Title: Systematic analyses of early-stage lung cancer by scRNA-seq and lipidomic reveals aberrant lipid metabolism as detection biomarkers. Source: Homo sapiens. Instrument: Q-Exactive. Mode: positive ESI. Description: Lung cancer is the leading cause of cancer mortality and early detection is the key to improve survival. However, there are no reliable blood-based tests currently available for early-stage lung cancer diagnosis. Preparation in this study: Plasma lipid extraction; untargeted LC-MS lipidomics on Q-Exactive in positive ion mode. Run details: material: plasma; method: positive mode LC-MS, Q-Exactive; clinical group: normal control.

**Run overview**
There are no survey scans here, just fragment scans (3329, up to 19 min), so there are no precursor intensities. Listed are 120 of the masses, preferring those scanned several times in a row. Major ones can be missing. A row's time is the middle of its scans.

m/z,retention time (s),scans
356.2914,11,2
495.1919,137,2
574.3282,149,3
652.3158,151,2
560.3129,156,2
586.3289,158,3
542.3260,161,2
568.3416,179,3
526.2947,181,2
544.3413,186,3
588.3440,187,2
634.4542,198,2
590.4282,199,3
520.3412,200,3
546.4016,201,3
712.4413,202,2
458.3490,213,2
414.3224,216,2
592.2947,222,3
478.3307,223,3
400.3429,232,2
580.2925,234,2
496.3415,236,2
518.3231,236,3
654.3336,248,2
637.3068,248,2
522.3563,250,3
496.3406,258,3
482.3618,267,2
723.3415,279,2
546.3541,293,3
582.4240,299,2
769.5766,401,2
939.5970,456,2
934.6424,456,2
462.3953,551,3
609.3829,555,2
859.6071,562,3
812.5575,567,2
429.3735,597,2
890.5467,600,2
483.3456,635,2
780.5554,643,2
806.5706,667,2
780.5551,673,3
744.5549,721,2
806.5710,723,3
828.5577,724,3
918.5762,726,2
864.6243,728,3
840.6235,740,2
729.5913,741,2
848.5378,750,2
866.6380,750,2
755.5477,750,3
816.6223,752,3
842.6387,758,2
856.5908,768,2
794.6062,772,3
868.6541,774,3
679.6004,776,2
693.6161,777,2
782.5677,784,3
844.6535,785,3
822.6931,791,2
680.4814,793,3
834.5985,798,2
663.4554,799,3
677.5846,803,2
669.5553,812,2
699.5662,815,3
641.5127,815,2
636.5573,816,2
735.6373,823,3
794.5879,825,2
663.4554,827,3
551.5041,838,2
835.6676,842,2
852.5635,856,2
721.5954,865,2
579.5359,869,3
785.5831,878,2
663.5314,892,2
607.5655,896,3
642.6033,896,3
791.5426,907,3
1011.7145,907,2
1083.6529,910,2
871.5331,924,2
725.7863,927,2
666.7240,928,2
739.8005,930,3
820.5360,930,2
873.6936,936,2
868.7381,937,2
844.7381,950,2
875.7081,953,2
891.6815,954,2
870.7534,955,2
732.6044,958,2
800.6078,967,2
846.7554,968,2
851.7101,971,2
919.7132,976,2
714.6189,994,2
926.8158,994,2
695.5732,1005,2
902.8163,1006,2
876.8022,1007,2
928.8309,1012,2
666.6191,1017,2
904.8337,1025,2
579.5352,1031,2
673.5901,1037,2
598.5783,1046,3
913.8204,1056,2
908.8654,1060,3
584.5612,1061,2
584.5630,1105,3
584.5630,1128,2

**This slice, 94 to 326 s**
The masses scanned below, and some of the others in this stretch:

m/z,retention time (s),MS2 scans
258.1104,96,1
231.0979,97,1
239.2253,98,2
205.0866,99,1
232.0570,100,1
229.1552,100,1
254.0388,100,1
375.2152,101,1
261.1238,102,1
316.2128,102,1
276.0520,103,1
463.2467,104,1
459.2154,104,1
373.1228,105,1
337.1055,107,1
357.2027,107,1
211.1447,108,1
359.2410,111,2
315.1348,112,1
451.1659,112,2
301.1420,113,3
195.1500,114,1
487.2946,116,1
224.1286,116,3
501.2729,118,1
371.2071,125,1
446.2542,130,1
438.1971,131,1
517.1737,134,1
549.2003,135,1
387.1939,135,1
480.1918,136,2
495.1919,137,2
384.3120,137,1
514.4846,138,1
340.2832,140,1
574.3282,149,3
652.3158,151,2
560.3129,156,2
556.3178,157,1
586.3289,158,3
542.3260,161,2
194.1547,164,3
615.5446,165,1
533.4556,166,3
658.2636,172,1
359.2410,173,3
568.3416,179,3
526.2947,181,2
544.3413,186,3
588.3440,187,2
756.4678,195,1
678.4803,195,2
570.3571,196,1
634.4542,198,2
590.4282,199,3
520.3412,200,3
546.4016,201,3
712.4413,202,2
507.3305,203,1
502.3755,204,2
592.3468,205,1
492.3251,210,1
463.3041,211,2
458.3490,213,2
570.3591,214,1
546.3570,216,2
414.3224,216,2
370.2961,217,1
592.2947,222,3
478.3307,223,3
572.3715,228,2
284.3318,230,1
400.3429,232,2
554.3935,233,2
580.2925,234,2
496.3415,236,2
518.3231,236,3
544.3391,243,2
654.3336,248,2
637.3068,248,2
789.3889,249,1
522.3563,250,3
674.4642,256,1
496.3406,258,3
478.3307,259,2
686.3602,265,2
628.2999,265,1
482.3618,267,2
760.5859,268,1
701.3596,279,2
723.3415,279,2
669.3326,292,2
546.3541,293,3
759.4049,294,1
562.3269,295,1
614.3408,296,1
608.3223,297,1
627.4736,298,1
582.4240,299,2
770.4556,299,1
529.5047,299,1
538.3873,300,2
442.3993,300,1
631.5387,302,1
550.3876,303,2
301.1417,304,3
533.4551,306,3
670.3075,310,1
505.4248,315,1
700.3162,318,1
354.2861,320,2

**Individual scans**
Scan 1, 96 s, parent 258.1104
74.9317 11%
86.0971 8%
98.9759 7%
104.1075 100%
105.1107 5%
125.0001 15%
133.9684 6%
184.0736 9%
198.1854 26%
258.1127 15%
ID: Assigned ions: 184.0736 C5H15NO4P+, 125.0001 C2H6O4P+, 104.1075 C5H14NO+. The ion is C8H21NO6P+. Estimated probability 1.00.

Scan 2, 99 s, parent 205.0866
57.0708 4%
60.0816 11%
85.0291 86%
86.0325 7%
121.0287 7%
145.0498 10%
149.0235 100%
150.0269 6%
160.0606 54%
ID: Assigned ions: 149.0235 C8H5O3+, 121.0287 C7H5O2+, 85.0291 C4H5O2+, 57.0708 C4H9+. The ion is C12H13O3+. Estimated probability 0.92.
Possible structures for C12H14O4 [M+H-H2O]+ (probability): Diethyl phthalate, CCOC(=O)c1ccccc1C(=O)OCC 9% | Monobutyl phthalate, CCCCOC(=O)c1ccccc1C(=O)O 5% | none of these 86%

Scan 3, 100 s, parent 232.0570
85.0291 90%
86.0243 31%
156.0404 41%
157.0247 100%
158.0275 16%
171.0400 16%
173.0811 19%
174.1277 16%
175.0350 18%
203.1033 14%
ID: Ion formula probably C7H10N3O6+. Estimated probability 0.51.

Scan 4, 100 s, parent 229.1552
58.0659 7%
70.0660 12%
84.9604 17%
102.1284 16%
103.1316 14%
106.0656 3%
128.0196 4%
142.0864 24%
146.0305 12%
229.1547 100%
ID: The ion is C11H21N2O3+. This scan alone may not settle the call. Estimated probability 0.93.
Possible structures for C11H20N2O3 [M]+ (probability): Tmap, CC(C(=O)N1CCCC1C(=O)[O-])[N+](C)(C)C 14% | none of these 86%

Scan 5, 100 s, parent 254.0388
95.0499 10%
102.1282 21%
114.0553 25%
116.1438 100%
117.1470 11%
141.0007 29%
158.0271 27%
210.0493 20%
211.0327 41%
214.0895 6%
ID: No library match. Formula: undetermined. Precursor loses HNCO to 211.0327, CO2 to 210.0493.

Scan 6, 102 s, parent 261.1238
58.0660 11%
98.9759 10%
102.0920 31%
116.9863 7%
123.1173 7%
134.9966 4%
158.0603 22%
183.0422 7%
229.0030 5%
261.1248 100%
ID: Ion formula probably C14H17N2O3+. This scan alone may not settle the call. Estimated probability 0.79.

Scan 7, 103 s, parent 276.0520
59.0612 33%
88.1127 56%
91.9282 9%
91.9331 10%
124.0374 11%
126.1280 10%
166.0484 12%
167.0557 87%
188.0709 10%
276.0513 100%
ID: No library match. Formula: undetermined. Low-mass fragments fit 59.0612 C2H7N2+.

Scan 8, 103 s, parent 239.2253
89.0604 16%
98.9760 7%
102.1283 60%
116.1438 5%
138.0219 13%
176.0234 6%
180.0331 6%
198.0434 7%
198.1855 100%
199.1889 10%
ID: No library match. Formula: undetermined. Low-mass fragments fit 116.1438 C7H18N+, 102.1283 C6H16N+.

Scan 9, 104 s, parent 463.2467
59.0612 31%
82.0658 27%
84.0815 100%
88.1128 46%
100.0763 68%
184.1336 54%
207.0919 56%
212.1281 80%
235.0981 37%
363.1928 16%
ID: Fragments: 100.0763 C5H10NO+, 84.0815 C5H10N+. C25H31N6O3+; most likely C25H30N6O3 as [M+H]+. No structure assigned. Estimated probability 0.80.

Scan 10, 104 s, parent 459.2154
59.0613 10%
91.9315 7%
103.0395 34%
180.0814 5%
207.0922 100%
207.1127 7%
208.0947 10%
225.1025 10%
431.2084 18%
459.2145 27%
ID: Assigned ions: 207.0922 C14H11N2+, 103.0395 C4H7O3+, 59.0613 C2H7N2+. [M+H]+ of C25H26N6O3; best candidate, uncertain: CCCCc1nc(C)c(CC(=O)O)c(=O)n1Cc1ccc(-c2ccccc2-c2nn[nH]n2)cc1. Estimated probability 0.51. Likely class: Benzene and substituted derivatives.
Possible structures for C25H26N6O3 [M+H]+ (probability): CCCCc1nc(C)c(CC(=O)O)c(=O)n1Cc1ccc(-c2ccccc2-c2nn[nH]n2)cc1 51% | CC(O)CCC1=NC2(CCC(=O)C2)C(=O)N1Cc1ccc(-c2ccccc2-c2nn[nH]n2)cc1 (in silico) 3% | none of these 46%

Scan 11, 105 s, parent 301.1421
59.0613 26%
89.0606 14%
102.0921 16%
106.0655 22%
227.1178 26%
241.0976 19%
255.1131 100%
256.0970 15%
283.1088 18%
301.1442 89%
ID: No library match. Tentative formulas, best first: C14H17N6O2+, score 0.10. Low-mass fragments fit 106.0655 C7H8N+, 89.0606 C4H9O2+, 59.0613 C2H7N2+.

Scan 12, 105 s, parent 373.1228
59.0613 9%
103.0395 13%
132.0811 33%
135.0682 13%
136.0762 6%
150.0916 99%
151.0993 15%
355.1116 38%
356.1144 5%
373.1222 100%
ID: Fragments: 355.1116 C19H19N2O3S+, 150.0916 C9H12NO+, 132.0811 C9H10N+. Likely Hydroxypioglitazone, CC(O)c1ccc(CCOc2ccc(CC3SC(=O)NC3=O)cc2)nc1 (C19H20N2O4S, [M+H]+). Estimated probability 0.82. Likely class: Phenol ethers.
Possible structures for C19H20N2O4S [M+H]+ (probability): Hydroxypioglitazone, CC(O)c1ccc(CCOc2ccc(CC3SC(=O)NC3=O)cc2)nc1 82% | CCc1ccc(C(O)COc2ccc(CC3SC(=O)NC3=O)cc2)nc1 6% | none of these 12%

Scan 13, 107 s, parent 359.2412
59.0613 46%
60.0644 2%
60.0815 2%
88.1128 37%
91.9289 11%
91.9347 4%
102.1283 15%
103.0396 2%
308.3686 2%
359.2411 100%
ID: The ion is C17H36NaO6+. Another ion of the same compound would help confirm this. Some main peaks are unassigned, so the spectrum may be mixed.

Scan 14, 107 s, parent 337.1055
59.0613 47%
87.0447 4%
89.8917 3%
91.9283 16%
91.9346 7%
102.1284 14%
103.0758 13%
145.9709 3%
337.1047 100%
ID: Ion formula probably C15H22KO6+. Another ion of the same compound would help confirm this.

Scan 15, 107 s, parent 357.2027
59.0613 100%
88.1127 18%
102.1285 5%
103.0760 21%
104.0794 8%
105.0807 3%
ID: Ion formula probably C17H29N2O6+. Another ion of the same compound would help confirm this. Estimated probability 0.58.

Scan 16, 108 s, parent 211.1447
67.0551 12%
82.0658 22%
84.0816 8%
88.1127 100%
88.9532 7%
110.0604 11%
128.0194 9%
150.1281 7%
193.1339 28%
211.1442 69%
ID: Assigned ions: 193.1339 C11H17N2O+, 88.1127 C5H14N+, 82.0658 C5H8N+. The ion is C11H19N2O2+. Estimated probability 0.99.

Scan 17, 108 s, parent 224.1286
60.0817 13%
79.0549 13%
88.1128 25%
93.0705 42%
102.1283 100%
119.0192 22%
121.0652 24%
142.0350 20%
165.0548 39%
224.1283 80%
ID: Assigned ions: 165.0548 C9H9O3+, 121.0652 C8H9O+, 93.0705 C7H9+, 88.1128 C5H14N+, 79.0549 C6H7+, 60.0817 C3H10N+. The ion is C12H18NO3+. Estimated probability 1.00.

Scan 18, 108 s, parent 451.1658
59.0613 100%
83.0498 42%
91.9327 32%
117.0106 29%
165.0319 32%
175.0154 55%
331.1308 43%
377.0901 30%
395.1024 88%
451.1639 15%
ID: Assigned ions: 395.1024 C15H25O8P2+, 175.0154 C6H8O4P+. Ion formula probably C19H33O8P2+. Estimated probability 0.61.

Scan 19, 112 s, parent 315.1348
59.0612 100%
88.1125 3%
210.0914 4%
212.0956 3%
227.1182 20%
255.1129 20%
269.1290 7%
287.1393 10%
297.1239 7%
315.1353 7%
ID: Peaks explained: 255.1129 C15H15N2O2+, 227.1182 C14H15N2O+, 59.0612 C2H7N2+. Ion formula probably C17H19N2O4+. Estimated probability 0.72.
Possible structures for C17H18N2O4 [M+H]+ (probability): C=CC1=C(C)C(=O)NC1=Cc1[nH]c(C=O)c(CCC(=O)O)c1C 6% | DMCM, CCc1c(C(=O)OC)ncc2[nH]c3cc(OC)c(OC)cc3c12 5% | C=CC1=C(C)C(=Cc2[nH]c(C=O)c(CCC(=O)O)c2C)NC1=O 4% | none of these 85%

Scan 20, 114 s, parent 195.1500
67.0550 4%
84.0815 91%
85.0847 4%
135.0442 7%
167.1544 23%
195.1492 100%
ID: Fragment formulas: 167.1544 C10H19N2+, 84.0815 C5H10N+, 67.0550 C5H7+. The ion is C11H19N2O+. Estimated probability 0.99.

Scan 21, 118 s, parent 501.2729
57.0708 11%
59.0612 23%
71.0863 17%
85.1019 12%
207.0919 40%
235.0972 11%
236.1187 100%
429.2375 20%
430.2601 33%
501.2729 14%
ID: Peaks explained: 236.1187 C15H14N3+, 207.0919 C14H11N2+. C27H33N8O2+; most likely C27H32N8O2 as [M+H]+. No structure assigned. Estimated probability 0.90.

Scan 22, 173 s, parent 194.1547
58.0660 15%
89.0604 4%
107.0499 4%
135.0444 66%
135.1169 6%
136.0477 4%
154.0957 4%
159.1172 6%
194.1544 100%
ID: Peaks explained: 159.1172 C12H15+, 135.1169 C10H15+, 58.0660 C3H8N+. C12H20NO+; most likely C12H19NO as [M+H]+. No structure assigned.

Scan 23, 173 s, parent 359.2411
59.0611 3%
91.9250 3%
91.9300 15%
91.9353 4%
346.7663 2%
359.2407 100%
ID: The ion is C17H36NaO6+. Another ion of the same compound would help confirm this.

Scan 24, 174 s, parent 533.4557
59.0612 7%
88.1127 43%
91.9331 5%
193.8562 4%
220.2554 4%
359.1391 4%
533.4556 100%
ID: The ion is C32H62NaO4+. Another ion of the same compound would help confirm this.

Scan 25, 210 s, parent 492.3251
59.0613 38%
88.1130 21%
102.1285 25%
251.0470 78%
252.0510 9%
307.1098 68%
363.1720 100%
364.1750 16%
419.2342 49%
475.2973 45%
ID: Assigned product ions: 363.1720 C20H28O4P+, 251.0470 C12H12O4P+. The ion is C28H47NO4P+. Estimated probability 0.98. Likely class: Organic phosphoric acids and derivatives.

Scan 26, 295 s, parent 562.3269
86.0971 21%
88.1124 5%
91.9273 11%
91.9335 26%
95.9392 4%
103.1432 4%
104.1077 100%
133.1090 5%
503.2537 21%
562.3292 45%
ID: Fragment formulas: 503.2537 C23H45KO7P+, 104.1077 C5H14NO+. A weak lead: LPC 18:0, C26H54NO7P, [M+K]+. Estimated probability 0.54.

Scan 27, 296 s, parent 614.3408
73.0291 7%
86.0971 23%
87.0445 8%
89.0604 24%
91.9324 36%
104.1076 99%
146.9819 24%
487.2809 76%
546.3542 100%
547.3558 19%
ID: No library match. Formula: undetermined. Low-mass fragments fit 104.1076 C5H14NO+, 89.0604 C4H9O2+, 87.0445 C4H7O2+, 86.0971 C5H12N+, 73.0291 C3H5O2+.

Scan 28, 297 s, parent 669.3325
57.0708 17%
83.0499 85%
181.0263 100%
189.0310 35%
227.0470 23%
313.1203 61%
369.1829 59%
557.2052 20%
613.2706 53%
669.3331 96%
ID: Peaks explained: 613.2706 C30H47O9P2+, 369.1829 C19H30O5P+, 313.1203 C15H22O5P+, 189.0310 C7H10O4P+, 181.0263 C5H10O5P+, 83.0499 C5H7O+. C34H55O9P2+; most likely C34H54O9P2 as [M+H]+. No structure assigned. Estimated probability 0.84.
Possible structures for C34H54O9P2 [M+H]+ (probability): COP(=O)(OCC1(CO)COP(=O)(Oc2ccc(C(C)(C)C)cc2C(C)(C)C)OC1)Oc1ccc(C(C)(C)C)cc1C(C)(C)C (in silico) 19% | none of these 81%

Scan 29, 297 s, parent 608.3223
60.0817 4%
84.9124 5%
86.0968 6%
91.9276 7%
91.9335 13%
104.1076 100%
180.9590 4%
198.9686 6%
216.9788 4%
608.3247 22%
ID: Ion formula probably C28H51NO11P+. Estimated probability 0.57.
Possible structures for C28H50NO11P [M+H]+ (probability): 2-(prostaglandin G2)-glycero-3-phosphocholine, CCCCCC(C=CC1C2CC(OO2)C1CC=CCCCC(=O)OC(CO)COP(=O)([O-])OCC[N+](C)(C)C)OO 27% | none of these 73%

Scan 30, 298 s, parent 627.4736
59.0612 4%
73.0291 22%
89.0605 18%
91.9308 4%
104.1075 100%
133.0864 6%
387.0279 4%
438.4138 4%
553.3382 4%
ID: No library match. Tentative formulas, best first: C38H63N2O5+, score 0.22. Low-mass fragments fit 104.1075 C5H14NO+, 89.0605 C4H9O2+, 73.0291 C3H5O2+.

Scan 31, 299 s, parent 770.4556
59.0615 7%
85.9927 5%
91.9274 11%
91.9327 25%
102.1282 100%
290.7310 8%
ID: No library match. Formula: undetermined. Low-mass fragments fit 102.1282 C6H16N+, 59.0615 C2H7N2+.

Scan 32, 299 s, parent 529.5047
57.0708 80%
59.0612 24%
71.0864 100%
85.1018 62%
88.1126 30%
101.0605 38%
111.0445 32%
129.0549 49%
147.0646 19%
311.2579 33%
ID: The ion is C32H66NO4+. Estimated probability 0.95. Likely class: Fatty Acyls. What was isolated is the M+1 isotope of that ion.

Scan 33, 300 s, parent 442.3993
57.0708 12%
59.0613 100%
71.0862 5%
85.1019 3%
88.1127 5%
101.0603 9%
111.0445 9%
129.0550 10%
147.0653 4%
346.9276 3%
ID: Ion formula probably C27H53O4+. What was isolated is the M+1 isotope of that ion.

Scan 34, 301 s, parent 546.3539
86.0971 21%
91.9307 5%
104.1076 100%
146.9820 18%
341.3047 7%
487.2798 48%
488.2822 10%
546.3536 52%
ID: Elutes with scan 26, and the two masses fit one molecule, C26H54NO7P, as [M+K]+ there and [M+Na]+ here. The ion is then C26H54NNaO7P+.

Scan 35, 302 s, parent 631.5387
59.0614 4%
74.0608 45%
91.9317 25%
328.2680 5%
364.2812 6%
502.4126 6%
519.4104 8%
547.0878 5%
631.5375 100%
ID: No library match. Formula: undetermined. Low-mass fragments fit 74.0608 C3H8NO+, 59.0614 C2H7N2+.

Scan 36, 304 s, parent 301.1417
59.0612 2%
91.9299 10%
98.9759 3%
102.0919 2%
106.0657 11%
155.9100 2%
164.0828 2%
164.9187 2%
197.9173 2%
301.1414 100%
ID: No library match. Formula: undetermined. Low-mass fragments fit 106.0657 C7H8N+, 59.0612 C2H7N2+.

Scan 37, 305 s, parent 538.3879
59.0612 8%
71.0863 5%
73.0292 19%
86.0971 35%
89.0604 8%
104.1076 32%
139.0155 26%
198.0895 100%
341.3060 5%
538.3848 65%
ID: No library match. Tentative formulas, best first: C27H57NO7P+, score 0.52. Top candidate: [M+H]+ of C27H56NO7P. Under C27H57NO7P+: fragments: 198.0895 C6H17NO4P+, 104.1076 C5H14NO+, 86.0971 C5H12N+.

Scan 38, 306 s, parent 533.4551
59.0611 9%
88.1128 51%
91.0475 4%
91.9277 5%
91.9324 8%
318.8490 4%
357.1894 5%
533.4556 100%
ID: The ion is C32H62NaO4+. Another ion of the same compound would help confirm this.

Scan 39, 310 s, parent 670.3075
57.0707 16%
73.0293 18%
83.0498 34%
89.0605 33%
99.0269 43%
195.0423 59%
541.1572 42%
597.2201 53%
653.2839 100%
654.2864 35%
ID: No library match. Tentative formulas, best first: C36H43F3N3O6+, score 0.11. Precursor loses NH3 to 653.2839. Low-mass fragments fit 89.0605 C4H9O2+, 73.0293 C3H5O2+, 57.0707 C4H9+.

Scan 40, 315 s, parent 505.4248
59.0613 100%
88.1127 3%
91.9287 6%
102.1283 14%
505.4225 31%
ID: Ion formula probably C30H58NaO4+. Another ion of the same compound would help confirm this. Some main peaks are unassigned, so the spectrum may be mixed.

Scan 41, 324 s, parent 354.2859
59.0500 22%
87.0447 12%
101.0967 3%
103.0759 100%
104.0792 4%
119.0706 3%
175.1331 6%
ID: C17H40NO6+; most likely C17H36O6 as [M+NH4]+. No structure assigned. Estimated probability 0.95. Likely class: Organooxygen compounds.
Possible structures for C17H36O6 [M+NH4]+ (probability): CCCCOCCOCCOCOCCOCCOCCCC 42% | none of these 58%

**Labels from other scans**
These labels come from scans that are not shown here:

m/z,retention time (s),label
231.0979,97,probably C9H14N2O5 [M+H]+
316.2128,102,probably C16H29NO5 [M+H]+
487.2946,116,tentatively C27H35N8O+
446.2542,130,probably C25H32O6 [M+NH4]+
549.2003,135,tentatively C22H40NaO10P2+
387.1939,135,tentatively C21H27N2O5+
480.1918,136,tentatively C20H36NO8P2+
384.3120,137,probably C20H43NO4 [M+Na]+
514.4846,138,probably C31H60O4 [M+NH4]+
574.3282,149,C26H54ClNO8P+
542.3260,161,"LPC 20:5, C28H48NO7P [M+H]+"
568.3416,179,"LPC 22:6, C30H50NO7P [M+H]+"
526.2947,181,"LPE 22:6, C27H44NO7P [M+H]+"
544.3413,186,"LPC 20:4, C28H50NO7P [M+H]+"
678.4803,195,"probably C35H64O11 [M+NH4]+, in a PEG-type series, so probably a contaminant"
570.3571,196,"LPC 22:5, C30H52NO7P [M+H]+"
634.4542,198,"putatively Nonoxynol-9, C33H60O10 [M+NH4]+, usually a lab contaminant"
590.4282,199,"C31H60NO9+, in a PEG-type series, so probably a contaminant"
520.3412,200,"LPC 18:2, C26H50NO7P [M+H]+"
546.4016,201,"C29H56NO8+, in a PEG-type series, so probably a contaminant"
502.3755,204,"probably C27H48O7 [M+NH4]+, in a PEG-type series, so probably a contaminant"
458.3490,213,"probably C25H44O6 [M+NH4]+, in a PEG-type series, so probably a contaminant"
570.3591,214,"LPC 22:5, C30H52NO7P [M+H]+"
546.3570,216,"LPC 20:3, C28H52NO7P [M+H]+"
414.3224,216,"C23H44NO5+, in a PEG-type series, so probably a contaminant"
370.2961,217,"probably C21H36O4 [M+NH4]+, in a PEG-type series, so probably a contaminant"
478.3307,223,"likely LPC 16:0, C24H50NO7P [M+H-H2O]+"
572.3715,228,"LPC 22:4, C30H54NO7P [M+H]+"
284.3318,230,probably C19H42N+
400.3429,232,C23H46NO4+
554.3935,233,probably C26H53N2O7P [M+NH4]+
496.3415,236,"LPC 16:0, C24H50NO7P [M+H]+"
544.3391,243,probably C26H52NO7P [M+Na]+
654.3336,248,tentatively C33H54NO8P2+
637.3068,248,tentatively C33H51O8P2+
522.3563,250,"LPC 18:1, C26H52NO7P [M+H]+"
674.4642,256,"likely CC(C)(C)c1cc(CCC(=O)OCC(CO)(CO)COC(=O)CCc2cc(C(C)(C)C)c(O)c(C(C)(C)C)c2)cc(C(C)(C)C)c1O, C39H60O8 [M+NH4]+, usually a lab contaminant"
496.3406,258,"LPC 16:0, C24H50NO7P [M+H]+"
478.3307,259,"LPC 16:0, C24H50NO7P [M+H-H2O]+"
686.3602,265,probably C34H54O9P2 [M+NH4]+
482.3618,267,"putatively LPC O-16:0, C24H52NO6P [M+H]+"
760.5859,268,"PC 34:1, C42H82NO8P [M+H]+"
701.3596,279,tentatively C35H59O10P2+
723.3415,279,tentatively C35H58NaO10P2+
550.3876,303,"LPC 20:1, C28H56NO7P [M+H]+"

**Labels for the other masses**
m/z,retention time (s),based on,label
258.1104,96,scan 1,C8H21NO6P+
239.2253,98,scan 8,not assigned
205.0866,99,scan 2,C12H13O3+
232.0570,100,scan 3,tentatively C7H10N3O6+
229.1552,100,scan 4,probably C11H21N2O3+
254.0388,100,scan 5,not assigned
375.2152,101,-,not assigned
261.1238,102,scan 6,tentatively C14H17N2O3+
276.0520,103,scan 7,not assigned
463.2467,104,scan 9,probably C25H30N6O3 [M+H]+
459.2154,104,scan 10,"tentatively CCCCc1nc(C)c(CC(=O)O)c(=O)n1Cc1ccc(-c2ccccc2-c2nn[nH]n2)cc1, C25H26N6O3 [M+H]+"
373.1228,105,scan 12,"likely Hydroxypioglitazone, C19H20N2O4S [M+H]+"
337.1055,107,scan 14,tentatively C15H22KO6+
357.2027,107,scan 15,tentatively C17H29N2O6+
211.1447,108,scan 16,C11H19N2O2+
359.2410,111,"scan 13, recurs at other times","probably C17H36NaO6+ (the spectrum may be mixed) (perhaps background, or a peak's tail)"
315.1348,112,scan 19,tentatively C17H19N2O4+
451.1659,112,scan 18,tentatively C19H33O8P2+
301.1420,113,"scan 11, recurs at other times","not assigned (perhaps background, or a peak's tail)"
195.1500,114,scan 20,C11H19N2O+
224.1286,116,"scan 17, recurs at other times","C12H18NO3+ (perhaps background, or a peak's tail)"
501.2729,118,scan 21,probably C27H32N8O2 [M+H]+
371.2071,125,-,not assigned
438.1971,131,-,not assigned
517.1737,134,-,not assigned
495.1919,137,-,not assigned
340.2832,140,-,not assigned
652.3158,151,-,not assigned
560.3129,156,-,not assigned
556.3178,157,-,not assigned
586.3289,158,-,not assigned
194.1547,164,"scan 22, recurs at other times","probably C12H19NO [M+H]+ (perhaps background, or a peak's tail)"
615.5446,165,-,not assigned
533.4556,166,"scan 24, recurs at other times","probably C32H62NaO4+ (perhaps background, or a peak's tail)"
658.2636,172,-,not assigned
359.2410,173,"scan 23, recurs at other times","probably C17H36NaO6+ (perhaps background, or a peak's tail)"
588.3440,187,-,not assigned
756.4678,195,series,"probably a PEG-type polymer or detergent, in a series with steps of C2H4O"
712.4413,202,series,"probably a PEG-type polymer or detergent, in a series with steps of C2H4O"
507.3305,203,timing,"probably [M+Na]+ of the molecule that gives 502.3755 (C27H48O7), in a PEG-type series, so probably a contaminant"
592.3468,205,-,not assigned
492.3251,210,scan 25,C28H47NO4P+
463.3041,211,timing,"probably [M+Na]+ of the molecule that gives 458.3490 (C25H44O6), in a PEG-type series, so probably a contaminant"
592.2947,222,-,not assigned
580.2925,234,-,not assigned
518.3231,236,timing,probably [M+Na]+ of the molecule that gives 496.3415 (LPC 16:0)
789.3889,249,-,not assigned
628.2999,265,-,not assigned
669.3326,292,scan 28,probably C34H54O9P2 [M+H]+
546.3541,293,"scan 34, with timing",probably [M+Na]+ of the molecule that gives 562.3269 (tentatively LPC 18:0)
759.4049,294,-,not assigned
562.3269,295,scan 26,"tentatively LPC 18:0, C26H54NO7P [M+K]+"
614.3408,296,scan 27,not assigned
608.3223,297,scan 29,tentatively C28H51NO11P+
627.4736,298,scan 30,not assigned
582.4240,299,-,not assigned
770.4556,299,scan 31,not assigned
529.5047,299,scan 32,perhaps an isotope peak of C32H66NO4+
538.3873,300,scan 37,not assigned
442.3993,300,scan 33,perhaps an isotope peak of C27H53O4+
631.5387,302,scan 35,not assigned
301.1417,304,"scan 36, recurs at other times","not assigned (perhaps background, or a peak's tail)"
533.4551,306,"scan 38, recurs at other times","probably C32H62NaO4+ (perhaps background, or a peak's tail)"
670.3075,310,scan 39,not assigned
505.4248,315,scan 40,tentatively C30H58NaO4+ (the spectrum may be mixed)
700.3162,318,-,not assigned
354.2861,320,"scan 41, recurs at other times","probably C17H36O6 [M+NH4]+ (perhaps background, or a peak's tail)"

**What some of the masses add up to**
- At 204 s, 2 masses probably come from one molecule, C27H48O7, in a PEG-type series, so probably a contaminant: 502.3755 [M+NH4]+ and 507.3305 [M+Na]+.
- At 213 s, 2 masses probably come from one molecule, C25H44O6, in a PEG-type series, so probably a contaminant: 458.3490 [M+NH4]+ and 463.3041 [M+Na]+.
- At 236 s, 2 masses probably come from one molecule, LPC 16:0 (C24H50NO7P): 496.3415 [M+H]+ and 518.3231 [M+Na]+.
- At 295 s, 2 masses probably come from one molecule, tentatively LPC 18:0 (C26H54NO7P): 562.3269 [M+K]+ and 546.3541 [M+Na]+.